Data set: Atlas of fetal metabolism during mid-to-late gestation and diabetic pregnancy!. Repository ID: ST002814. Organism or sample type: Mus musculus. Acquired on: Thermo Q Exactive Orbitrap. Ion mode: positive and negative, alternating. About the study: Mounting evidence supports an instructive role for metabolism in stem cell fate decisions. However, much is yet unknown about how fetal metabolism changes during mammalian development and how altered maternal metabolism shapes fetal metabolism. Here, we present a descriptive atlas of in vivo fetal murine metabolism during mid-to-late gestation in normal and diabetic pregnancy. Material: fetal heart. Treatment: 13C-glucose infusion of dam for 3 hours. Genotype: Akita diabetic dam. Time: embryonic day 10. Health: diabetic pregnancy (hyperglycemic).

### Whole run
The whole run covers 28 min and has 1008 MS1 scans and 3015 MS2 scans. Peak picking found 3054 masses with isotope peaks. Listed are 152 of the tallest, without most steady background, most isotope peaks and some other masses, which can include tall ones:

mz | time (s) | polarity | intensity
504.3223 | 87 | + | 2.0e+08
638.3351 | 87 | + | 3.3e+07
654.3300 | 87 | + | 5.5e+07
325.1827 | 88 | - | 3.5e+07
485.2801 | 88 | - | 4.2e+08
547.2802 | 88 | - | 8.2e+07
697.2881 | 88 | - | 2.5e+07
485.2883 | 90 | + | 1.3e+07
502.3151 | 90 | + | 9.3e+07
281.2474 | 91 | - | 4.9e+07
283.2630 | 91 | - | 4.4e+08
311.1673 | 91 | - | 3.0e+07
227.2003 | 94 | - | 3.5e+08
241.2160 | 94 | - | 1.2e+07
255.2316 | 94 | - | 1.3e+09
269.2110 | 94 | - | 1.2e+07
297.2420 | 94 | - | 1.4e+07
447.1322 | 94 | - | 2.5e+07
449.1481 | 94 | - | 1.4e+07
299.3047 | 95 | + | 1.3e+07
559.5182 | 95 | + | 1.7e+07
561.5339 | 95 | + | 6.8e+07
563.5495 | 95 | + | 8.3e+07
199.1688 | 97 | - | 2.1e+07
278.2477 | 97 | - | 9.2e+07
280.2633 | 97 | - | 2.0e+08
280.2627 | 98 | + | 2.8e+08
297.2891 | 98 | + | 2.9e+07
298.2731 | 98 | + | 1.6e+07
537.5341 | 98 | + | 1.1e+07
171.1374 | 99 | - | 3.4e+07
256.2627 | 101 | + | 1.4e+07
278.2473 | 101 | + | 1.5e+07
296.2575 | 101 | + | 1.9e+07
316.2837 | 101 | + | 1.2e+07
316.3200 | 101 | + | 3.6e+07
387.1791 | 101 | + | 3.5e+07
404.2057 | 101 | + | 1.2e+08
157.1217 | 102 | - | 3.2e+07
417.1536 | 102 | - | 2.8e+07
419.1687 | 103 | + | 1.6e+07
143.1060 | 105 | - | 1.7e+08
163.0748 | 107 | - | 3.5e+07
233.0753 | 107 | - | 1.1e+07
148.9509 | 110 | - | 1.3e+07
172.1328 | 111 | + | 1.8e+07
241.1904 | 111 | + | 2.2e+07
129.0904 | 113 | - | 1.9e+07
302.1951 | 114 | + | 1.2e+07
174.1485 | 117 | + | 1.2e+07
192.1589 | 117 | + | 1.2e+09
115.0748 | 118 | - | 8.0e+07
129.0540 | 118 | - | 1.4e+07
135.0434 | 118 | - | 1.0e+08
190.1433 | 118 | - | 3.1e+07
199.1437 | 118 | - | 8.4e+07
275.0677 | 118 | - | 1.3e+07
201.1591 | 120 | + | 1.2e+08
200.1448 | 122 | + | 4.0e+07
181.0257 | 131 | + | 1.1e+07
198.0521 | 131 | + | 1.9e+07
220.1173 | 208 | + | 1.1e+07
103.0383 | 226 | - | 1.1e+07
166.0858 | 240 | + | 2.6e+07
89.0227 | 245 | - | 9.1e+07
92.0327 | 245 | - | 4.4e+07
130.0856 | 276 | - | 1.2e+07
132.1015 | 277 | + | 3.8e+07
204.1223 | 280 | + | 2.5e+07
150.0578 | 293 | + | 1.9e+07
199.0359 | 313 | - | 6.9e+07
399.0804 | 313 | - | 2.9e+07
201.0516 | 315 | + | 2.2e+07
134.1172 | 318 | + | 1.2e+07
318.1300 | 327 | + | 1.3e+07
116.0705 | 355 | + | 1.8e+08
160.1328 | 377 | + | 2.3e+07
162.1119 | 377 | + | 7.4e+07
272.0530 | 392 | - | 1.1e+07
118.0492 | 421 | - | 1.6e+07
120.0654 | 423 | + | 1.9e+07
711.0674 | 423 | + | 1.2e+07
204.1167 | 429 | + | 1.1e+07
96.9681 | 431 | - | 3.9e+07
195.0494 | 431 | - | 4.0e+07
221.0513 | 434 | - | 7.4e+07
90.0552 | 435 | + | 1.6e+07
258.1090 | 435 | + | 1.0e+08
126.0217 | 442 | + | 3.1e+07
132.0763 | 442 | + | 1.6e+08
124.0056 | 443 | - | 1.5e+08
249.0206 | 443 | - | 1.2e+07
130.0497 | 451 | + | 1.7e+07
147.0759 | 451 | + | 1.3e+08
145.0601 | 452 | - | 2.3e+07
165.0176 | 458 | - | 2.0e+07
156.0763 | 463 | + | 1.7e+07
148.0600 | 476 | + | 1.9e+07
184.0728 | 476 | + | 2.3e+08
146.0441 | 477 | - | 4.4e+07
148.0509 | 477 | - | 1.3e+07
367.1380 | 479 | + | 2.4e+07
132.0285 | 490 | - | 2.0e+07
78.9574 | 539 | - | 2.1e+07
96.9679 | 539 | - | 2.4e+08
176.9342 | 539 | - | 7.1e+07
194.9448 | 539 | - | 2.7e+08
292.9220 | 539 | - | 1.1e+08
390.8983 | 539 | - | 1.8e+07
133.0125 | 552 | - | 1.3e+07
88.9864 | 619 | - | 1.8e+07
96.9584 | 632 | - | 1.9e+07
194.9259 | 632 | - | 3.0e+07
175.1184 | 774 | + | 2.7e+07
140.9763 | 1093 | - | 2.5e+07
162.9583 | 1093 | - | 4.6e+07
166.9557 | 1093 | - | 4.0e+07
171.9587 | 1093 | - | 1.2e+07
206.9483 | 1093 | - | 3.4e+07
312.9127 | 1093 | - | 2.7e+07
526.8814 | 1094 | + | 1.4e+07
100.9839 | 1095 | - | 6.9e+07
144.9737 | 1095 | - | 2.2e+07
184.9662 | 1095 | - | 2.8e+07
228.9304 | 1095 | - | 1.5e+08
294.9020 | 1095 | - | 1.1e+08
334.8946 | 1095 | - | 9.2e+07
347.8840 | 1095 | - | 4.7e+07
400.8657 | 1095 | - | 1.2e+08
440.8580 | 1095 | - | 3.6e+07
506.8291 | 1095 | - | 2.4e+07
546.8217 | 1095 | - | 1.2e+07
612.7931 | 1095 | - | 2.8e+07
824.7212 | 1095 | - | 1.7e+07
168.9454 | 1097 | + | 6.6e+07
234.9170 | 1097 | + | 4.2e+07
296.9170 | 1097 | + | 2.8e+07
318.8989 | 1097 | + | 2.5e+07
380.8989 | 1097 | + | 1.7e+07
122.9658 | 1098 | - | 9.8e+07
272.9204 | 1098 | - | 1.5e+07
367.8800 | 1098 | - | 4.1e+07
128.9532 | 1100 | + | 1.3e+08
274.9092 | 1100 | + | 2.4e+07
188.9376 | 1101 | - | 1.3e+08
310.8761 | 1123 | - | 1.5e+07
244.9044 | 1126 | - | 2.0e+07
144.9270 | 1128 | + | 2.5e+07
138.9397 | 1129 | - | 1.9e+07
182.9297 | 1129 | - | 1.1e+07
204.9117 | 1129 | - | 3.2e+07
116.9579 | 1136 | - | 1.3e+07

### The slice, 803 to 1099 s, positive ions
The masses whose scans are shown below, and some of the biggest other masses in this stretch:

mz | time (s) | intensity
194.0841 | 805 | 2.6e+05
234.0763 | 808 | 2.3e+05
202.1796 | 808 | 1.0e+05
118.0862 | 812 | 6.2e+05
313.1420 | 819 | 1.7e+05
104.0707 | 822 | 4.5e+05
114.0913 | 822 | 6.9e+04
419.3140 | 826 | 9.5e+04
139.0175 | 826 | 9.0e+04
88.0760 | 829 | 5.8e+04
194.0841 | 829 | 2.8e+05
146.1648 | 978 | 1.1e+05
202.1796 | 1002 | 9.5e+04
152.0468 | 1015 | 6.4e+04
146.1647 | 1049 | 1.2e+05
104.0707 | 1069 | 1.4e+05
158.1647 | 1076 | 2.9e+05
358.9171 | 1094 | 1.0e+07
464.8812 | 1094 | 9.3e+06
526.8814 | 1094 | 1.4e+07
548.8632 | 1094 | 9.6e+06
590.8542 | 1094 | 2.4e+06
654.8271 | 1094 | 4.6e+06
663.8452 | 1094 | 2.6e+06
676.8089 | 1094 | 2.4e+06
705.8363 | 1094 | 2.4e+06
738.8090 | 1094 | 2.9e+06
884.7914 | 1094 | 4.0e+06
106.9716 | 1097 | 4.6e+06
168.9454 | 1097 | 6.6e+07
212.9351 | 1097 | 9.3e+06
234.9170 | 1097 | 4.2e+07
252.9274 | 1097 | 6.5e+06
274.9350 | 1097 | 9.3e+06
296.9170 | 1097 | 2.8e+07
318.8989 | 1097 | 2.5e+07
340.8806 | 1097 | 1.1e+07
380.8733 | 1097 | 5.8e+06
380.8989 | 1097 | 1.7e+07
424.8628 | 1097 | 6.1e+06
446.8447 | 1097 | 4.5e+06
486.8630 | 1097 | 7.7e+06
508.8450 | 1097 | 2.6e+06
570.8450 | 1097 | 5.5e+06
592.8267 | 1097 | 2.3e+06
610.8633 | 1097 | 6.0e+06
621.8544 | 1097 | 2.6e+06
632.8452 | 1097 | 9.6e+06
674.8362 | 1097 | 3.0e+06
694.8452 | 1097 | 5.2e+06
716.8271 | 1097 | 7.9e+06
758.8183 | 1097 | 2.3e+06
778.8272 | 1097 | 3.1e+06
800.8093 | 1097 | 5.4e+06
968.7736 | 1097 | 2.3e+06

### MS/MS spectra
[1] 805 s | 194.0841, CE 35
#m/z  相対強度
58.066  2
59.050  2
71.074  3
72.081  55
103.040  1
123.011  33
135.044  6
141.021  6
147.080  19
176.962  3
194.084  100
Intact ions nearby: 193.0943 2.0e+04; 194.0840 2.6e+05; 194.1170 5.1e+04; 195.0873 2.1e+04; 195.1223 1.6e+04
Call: Best ion formula, uncertain: C7H16NO3S+.
Peaks:
- m/z 72.081 C4H10N+
- m/z 123.011 C3H7O3S+ (loss of C4H9N)
- m/z 194.084 C7H16NO3S+ (precursor)

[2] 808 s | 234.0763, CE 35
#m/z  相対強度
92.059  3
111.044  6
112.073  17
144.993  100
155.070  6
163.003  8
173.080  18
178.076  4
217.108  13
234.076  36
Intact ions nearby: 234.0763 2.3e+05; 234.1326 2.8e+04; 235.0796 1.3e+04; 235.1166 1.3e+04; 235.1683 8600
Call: [M+Na]+ of C7H17NO4S; best candidate, uncertain: C[N+](C)(CCO)CCCS(=O)(=O)[O-]. Likely class: Organic sulfonic acids and derivatives.
Possible structures for C7H17NO4S [M+Na]+ (probability):
- C[N+](C)(CCO)CCCS(=O)(=O)[O-] (0.59)
- other (0.41)
Peaks:
- m/z 111.044 C6H7O2+
- m/z 112.073 C4H11NNaO+
- m/z 144.993 C3H6NaO3S+ (loss of C4H11NO)
- m/z 163.003 C3H8NaO4S+ (loss of C4H9N)
- m/z 234.076 C7H17NNaO4S+ (precursor)

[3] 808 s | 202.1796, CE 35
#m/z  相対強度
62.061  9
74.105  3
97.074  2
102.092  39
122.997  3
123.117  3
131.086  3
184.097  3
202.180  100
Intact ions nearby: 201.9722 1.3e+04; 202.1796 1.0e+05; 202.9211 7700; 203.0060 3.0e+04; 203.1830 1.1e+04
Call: Likely 4-Hydroxy-1-(2-hydroxyethyl)-2,2,6,6-tetramethylpiperidine, CC1(C)CC(O)CC(C)(C)N1CCO (C11H23NO2, [M+H]+).
Possible structures for C11H23NO2 [M+H]+ (probability):
- 4-Hydroxy-1-(2-hydroxyethyl)-2,2,6,6-tetramethylpiperidine, CC1(C)CC(O)CC(C)(C)N1CCO (0.76)
- 1-(2-hydroxyethyl)-2,2,5,6-tetramethylpiperidin-4-ol, CC1C(O)CC(C)(C)N(CCO)C1C (0.04)
- 1-(2-hydroxyethyl)-2,2,5,5-tetramethylpiperidin-4-ol, CC1(C)CN(CCO)C(C)(C)CC1O (0.04)
- other (0.16)
Peaks:
- m/z 62.061 C2H8NO+
- m/z 102.092 C5H12NO+
- m/z 123.117 C9H15+
- m/z 202.180 C11H24NO2+ (precursor)

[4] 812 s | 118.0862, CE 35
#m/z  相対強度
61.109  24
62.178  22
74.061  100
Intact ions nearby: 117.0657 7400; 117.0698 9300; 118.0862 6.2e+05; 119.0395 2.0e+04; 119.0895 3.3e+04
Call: Ion formula C5H12NO2+; adduct and structure open. This scan alone may not settle the call.
Peaks:
- m/z 74.061 C3H8NO+ (loss of C2H4O)

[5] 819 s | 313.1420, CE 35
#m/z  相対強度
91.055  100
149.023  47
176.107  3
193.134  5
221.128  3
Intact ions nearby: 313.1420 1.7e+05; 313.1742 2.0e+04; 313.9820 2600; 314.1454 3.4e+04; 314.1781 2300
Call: Likely Benzyl butyl phthalate, CCCCOC(=O)c1ccccc1C(=O)OCc1ccccc1 or a close isomer (C19H20O4, [M+H]+). Likely class: Benzene and substituted derivatives.
Peaks:
- m/z 91.055 C7H7+
- m/z 149.023 C8H5O3+

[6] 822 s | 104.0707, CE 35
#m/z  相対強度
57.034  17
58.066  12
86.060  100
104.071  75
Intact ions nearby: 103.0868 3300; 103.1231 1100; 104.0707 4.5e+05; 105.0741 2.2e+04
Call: [M+H]+ of C4H9NO2; best candidate, uncertain: 3-aminoisobutanoic acid, CC(CN)C(=O)O.
Possible structures for C4H9NO2 [M+H]+ (probability):
- 3-aminoisobutanoic acid, CC(CN)C(=O)O (0.62)
- other (0.38)
Peaks:
- m/z 57.034 C3H5O+ (loss of CH5NO)
- m/z 58.066 C3H8N+ (loss of CH2O2)
- m/z 86.060 C4H8NO+ (loss of H2O)
- m/z 104.071 C4H10NO2+ (precursor)

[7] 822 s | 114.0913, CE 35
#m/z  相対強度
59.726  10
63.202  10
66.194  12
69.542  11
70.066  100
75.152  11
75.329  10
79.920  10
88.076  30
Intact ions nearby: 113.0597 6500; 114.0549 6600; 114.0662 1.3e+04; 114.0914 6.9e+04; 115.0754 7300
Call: Ion formula C6H12NO+; adduct and structure open.
Possible structures for C6H11NO [M+H]+ (probability):
- 2,4,5-trimethyl-2,5-dihydro-1,3-oxazole, CC1=NC(C)OC1C (0.26)
- other (0.74)
Peaks:
- m/z 70.066 C4H8N+ (loss of C2H4O)
- m/z 88.076 C4H10NO+ (loss of C2H2)

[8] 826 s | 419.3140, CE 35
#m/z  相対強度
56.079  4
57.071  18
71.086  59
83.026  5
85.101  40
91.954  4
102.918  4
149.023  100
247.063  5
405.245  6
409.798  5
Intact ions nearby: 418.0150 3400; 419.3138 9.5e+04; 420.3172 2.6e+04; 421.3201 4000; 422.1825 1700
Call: Likely formula C26H42O4 ([M+H]+, ion C26H43O4+). Likely class: Benzene and substituted derivatives.
Peaks:
- m/z 57.071 C4H9+
- m/z 71.086 C5H11+
- m/z 85.101 C6H13+
- m/z 149.023 C8H5O3+

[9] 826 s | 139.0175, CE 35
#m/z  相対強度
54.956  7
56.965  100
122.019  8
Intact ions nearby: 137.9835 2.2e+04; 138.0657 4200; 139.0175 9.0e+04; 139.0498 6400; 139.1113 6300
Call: Probably not a sample metabolite as such: calcium adduct ion, CaC4H7N2O+. This scan alone may not settle the call.

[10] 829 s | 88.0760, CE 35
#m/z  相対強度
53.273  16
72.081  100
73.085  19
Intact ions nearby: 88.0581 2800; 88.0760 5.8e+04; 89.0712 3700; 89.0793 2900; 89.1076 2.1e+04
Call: Ion formula C4H10NO+; adduct and structure open.

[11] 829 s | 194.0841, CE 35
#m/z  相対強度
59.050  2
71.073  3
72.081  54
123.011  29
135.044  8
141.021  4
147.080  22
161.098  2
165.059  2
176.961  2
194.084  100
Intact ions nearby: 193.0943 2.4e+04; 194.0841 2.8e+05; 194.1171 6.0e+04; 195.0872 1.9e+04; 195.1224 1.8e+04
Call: Best ion formula, uncertain: C7H16NO3S+.
Peaks:
- m/z 72.081 C4H10N+
- m/z 123.011 C3H7O3S+ (loss of C4H9N)
- m/z 194.084 C7H16NO3S+ (precursor)

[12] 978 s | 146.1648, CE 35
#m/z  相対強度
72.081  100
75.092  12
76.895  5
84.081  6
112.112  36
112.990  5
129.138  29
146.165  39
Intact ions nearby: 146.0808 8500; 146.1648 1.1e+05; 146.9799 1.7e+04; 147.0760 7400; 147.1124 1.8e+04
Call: Neutral formula C7H19N3 ([M+H]+); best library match spermidine, SMILES C(CN)CCNCCCN. (Organic nitrogen compounds / Organonitrogen compounds).
Peaks:
- m/z 72.081 C4H10N+ (loss of C3H10N2)
- m/z 75.092 C3H11N2+ (loss of C4H9N)
- m/z 129.138 C7H17N2+ (loss of NH3)
- m/z 146.165 C7H20N3+ (precursor)

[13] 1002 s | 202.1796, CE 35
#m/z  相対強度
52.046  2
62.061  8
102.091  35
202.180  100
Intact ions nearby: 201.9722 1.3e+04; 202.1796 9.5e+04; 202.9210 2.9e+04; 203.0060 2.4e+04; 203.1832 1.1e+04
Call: Ion formula C11H24NO2+; adduct and structure open.
Possible structures for C11H23NO2 [M+H]+ (probability):
- 4-Hydroxy-1-(2-hydroxyethyl)-2,2,6,6-tetramethylpiperidine, CC1(C)CC(O)CC(C)(C)N1CCO (0.35)
- other (0.65)
Peaks:
- m/z 62.061 C2H8NO+
- m/z 102.091 C5H12NO+
- m/z 202.180 C11H24NO2+ (precursor)

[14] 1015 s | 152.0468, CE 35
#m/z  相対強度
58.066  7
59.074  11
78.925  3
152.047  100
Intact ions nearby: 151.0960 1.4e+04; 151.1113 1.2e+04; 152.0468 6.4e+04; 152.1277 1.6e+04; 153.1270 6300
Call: Ion formula C6H11KNO+; adduct and structure open. Another ion of the same compound would help confirm this.
Peaks:
- m/z 58.066 C3H8N+ (loss of C3H3KO)
- m/z 152.047 C6H11KNO+ (precursor)

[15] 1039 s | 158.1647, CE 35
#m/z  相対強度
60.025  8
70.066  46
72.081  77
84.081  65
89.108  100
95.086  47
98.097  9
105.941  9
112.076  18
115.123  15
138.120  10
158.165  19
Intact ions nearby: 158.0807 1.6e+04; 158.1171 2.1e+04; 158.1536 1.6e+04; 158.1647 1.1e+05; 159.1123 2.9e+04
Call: Likely formula C8H19N3 ([M+H]+, ion C8H20N3+). Likely class: Organonitrogen compounds.
Possible structures for C8H19N3 [M+H]+ (probability):
- NCC=CCNCCCCN (in silico) (0.15)
- CNCCCNCC=CCN (in silico) (0.03)
- other (0.82)
Peaks:
- m/z 70.066 C4H8N+ (loss of C4H12N2)
- m/z 72.081 C4H10N+ (loss of C4H10N2)
- m/z 84.081 C5H10N+ (loss of C3H10N2)
- m/z 89.108 C4H13N2+ (loss of C4H7N)
- m/z 98.097 C6H12N+ (loss of C2H8N2)
- m/z 115.123 C6H15N2+ (loss of C2H5N)
- m/z 158.165 C8H20N3+ (precursor)

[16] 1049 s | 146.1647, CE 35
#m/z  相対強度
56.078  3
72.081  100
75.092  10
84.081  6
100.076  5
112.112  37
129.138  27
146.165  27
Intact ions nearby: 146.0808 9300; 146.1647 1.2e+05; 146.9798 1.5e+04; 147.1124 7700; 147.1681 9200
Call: Putatively spermidine (C7H19N3, [M+H]+): NCCCCNCCCN. (Organonitrogen compounds).
Peaks:
- m/z 72.081 C4H10N+ (loss of C3H10N2)
- m/z 75.092 C3H11N2+ (loss of C4H9N)
- m/z 129.138 C7H17N2+ (loss of NH3)
- m/z 146.165 C7H20N3+ (precursor)

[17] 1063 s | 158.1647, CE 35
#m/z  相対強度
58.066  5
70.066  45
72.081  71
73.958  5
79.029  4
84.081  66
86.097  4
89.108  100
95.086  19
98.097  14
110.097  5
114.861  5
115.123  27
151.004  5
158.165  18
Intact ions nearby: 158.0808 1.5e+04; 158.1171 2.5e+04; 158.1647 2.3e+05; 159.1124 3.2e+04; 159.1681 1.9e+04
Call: Likely formula C8H19N3 ([M+H]+, ion C8H20N3+). Likely class: Organonitrogen compounds.
Possible structures for C8H19N3 [M+H]+ (probability):
- NCC=CCNCCCCN (in silico) (0.15)
- CNCCCNCC=CCN (in silico) (0.03)
- other (0.82)
Peaks:
- m/z 58.066 C3H8N+
- m/z 70.066 C4H8N+ (loss of C4H12N2)
- m/z 72.081 C4H10N+ (loss of C4H10N2)
- m/z 84.081 C5H10N+ (loss of C3H10N2)
- m/z 86.097 C5H12N+ (loss of C3H8N2)
- m/z 89.108 C4H13N2+ (loss of C4H7N)
- m/z 98.097 C6H12N+ (loss of C2H8N2)
- m/z 115.123 C6H15N2+ (loss of C2H5N)
- m/z 158.165 C8H20N3+ (precursor)

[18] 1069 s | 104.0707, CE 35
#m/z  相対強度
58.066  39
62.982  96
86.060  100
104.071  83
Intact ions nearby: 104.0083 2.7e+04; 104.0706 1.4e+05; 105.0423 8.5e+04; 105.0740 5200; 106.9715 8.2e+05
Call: Ion formula C4H10NO2+; adduct and structure open.
Possible structures (probability):
- 1-hydroxy-1-(methylamino)propan-2-one, CNC(O)C(C)=O as [M+H]+ (0.05)
- 3-amino-1-hydroxybutan-2-one, CC(N)C(=O)CO as [M+H]+ (0.04)
- beta-Butyrolactone, CC1CC(=O)O1 as [M+NH4]+ (0.03)
- other (0.88)
Peaks:
- m/z 58.066 C3H8N+ (loss of CH2O2)
- m/z 86.060 C4H8NO+ (loss of H2O)
- m/z 104.071 C4H10NO2+ (precursor)

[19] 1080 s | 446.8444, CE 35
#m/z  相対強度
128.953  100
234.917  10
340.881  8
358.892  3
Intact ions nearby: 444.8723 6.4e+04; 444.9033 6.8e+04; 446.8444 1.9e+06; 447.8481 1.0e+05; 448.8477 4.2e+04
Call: Reads as inorganic or metal-containing ion.

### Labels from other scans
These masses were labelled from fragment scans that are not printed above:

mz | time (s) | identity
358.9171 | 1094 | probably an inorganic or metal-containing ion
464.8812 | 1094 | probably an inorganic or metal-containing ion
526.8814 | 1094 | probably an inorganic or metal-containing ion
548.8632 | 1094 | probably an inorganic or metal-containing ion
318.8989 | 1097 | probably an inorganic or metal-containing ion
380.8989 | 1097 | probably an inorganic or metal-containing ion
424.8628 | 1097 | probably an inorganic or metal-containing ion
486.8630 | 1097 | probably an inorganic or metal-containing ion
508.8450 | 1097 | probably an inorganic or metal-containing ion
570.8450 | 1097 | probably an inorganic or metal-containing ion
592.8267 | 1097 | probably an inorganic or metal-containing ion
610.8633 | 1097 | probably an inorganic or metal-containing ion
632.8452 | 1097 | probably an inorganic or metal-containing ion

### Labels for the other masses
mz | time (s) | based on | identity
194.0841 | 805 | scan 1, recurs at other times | tentatively C7H16NO3S+ (perhaps background, or a peak's tail)
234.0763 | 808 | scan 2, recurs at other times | tentatively C[N+](C)(CCO)CCCS(=O)(=O)[O-], C7H17NO4S [M+Na]+, usually a lab contaminant (perhaps background, or a peak's tail)
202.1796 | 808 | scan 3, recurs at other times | likely 4-Hydroxy-1-(2-hydroxyethyl)-2,2,6,6-tetramethylpiperidine, C11H23NO2 [M+H]+, usually a lab contaminant (perhaps background, or a peak's tail)
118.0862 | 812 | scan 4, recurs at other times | probably C5H12NO2+ (perhaps background, or a peak's tail)
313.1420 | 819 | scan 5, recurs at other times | likely Benzyl butyl phthalate or an isomer, C19H20O4 [M+H]+, usually a lab contaminant (perhaps background, or a peak's tail)
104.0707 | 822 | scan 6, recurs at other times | tentatively 3-aminoisobutanoic acid, C4H9NO2 [M+H]+ (perhaps background, or a peak's tail)
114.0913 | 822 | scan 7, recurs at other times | C6H12NO+ (perhaps background, or a peak's tail)
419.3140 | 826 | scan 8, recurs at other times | probably C26H42O4 [M+H]+ (perhaps background, or a peak's tail)
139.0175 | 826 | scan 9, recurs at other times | probably a calcium adduct ion (perhaps background, or a peak's tail)
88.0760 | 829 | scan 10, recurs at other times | probably C4H10NO+ (perhaps background, or a peak's tail)
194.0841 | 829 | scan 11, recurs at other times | tentatively C7H16NO3S+ (perhaps background, or a peak's tail)
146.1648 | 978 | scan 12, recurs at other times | putatively spermidine, C7H19N3 [M+H]+ (perhaps background, or a peak's tail)
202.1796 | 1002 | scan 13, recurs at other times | C11H24NO2+ (perhaps background, or a peak's tail)
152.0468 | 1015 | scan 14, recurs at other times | probably C6H11KNO+ (perhaps background, or a peak's tail)
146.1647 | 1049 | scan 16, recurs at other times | putatively spermidine, C7H19N3 [M+H]+ (perhaps background, or a peak's tail)
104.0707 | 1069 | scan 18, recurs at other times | C4H10NO2+ (perhaps background, or a peak's tail)
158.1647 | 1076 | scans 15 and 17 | probably C8H19N3 [M+H]+
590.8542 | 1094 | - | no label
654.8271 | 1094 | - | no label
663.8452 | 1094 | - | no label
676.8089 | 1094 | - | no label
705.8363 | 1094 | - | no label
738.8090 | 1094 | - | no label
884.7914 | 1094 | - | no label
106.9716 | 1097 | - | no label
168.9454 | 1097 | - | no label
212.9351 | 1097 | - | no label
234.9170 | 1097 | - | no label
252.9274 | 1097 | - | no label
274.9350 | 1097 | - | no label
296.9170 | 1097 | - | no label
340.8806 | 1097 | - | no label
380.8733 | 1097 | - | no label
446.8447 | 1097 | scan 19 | probably an inorganic or metal-containing ion
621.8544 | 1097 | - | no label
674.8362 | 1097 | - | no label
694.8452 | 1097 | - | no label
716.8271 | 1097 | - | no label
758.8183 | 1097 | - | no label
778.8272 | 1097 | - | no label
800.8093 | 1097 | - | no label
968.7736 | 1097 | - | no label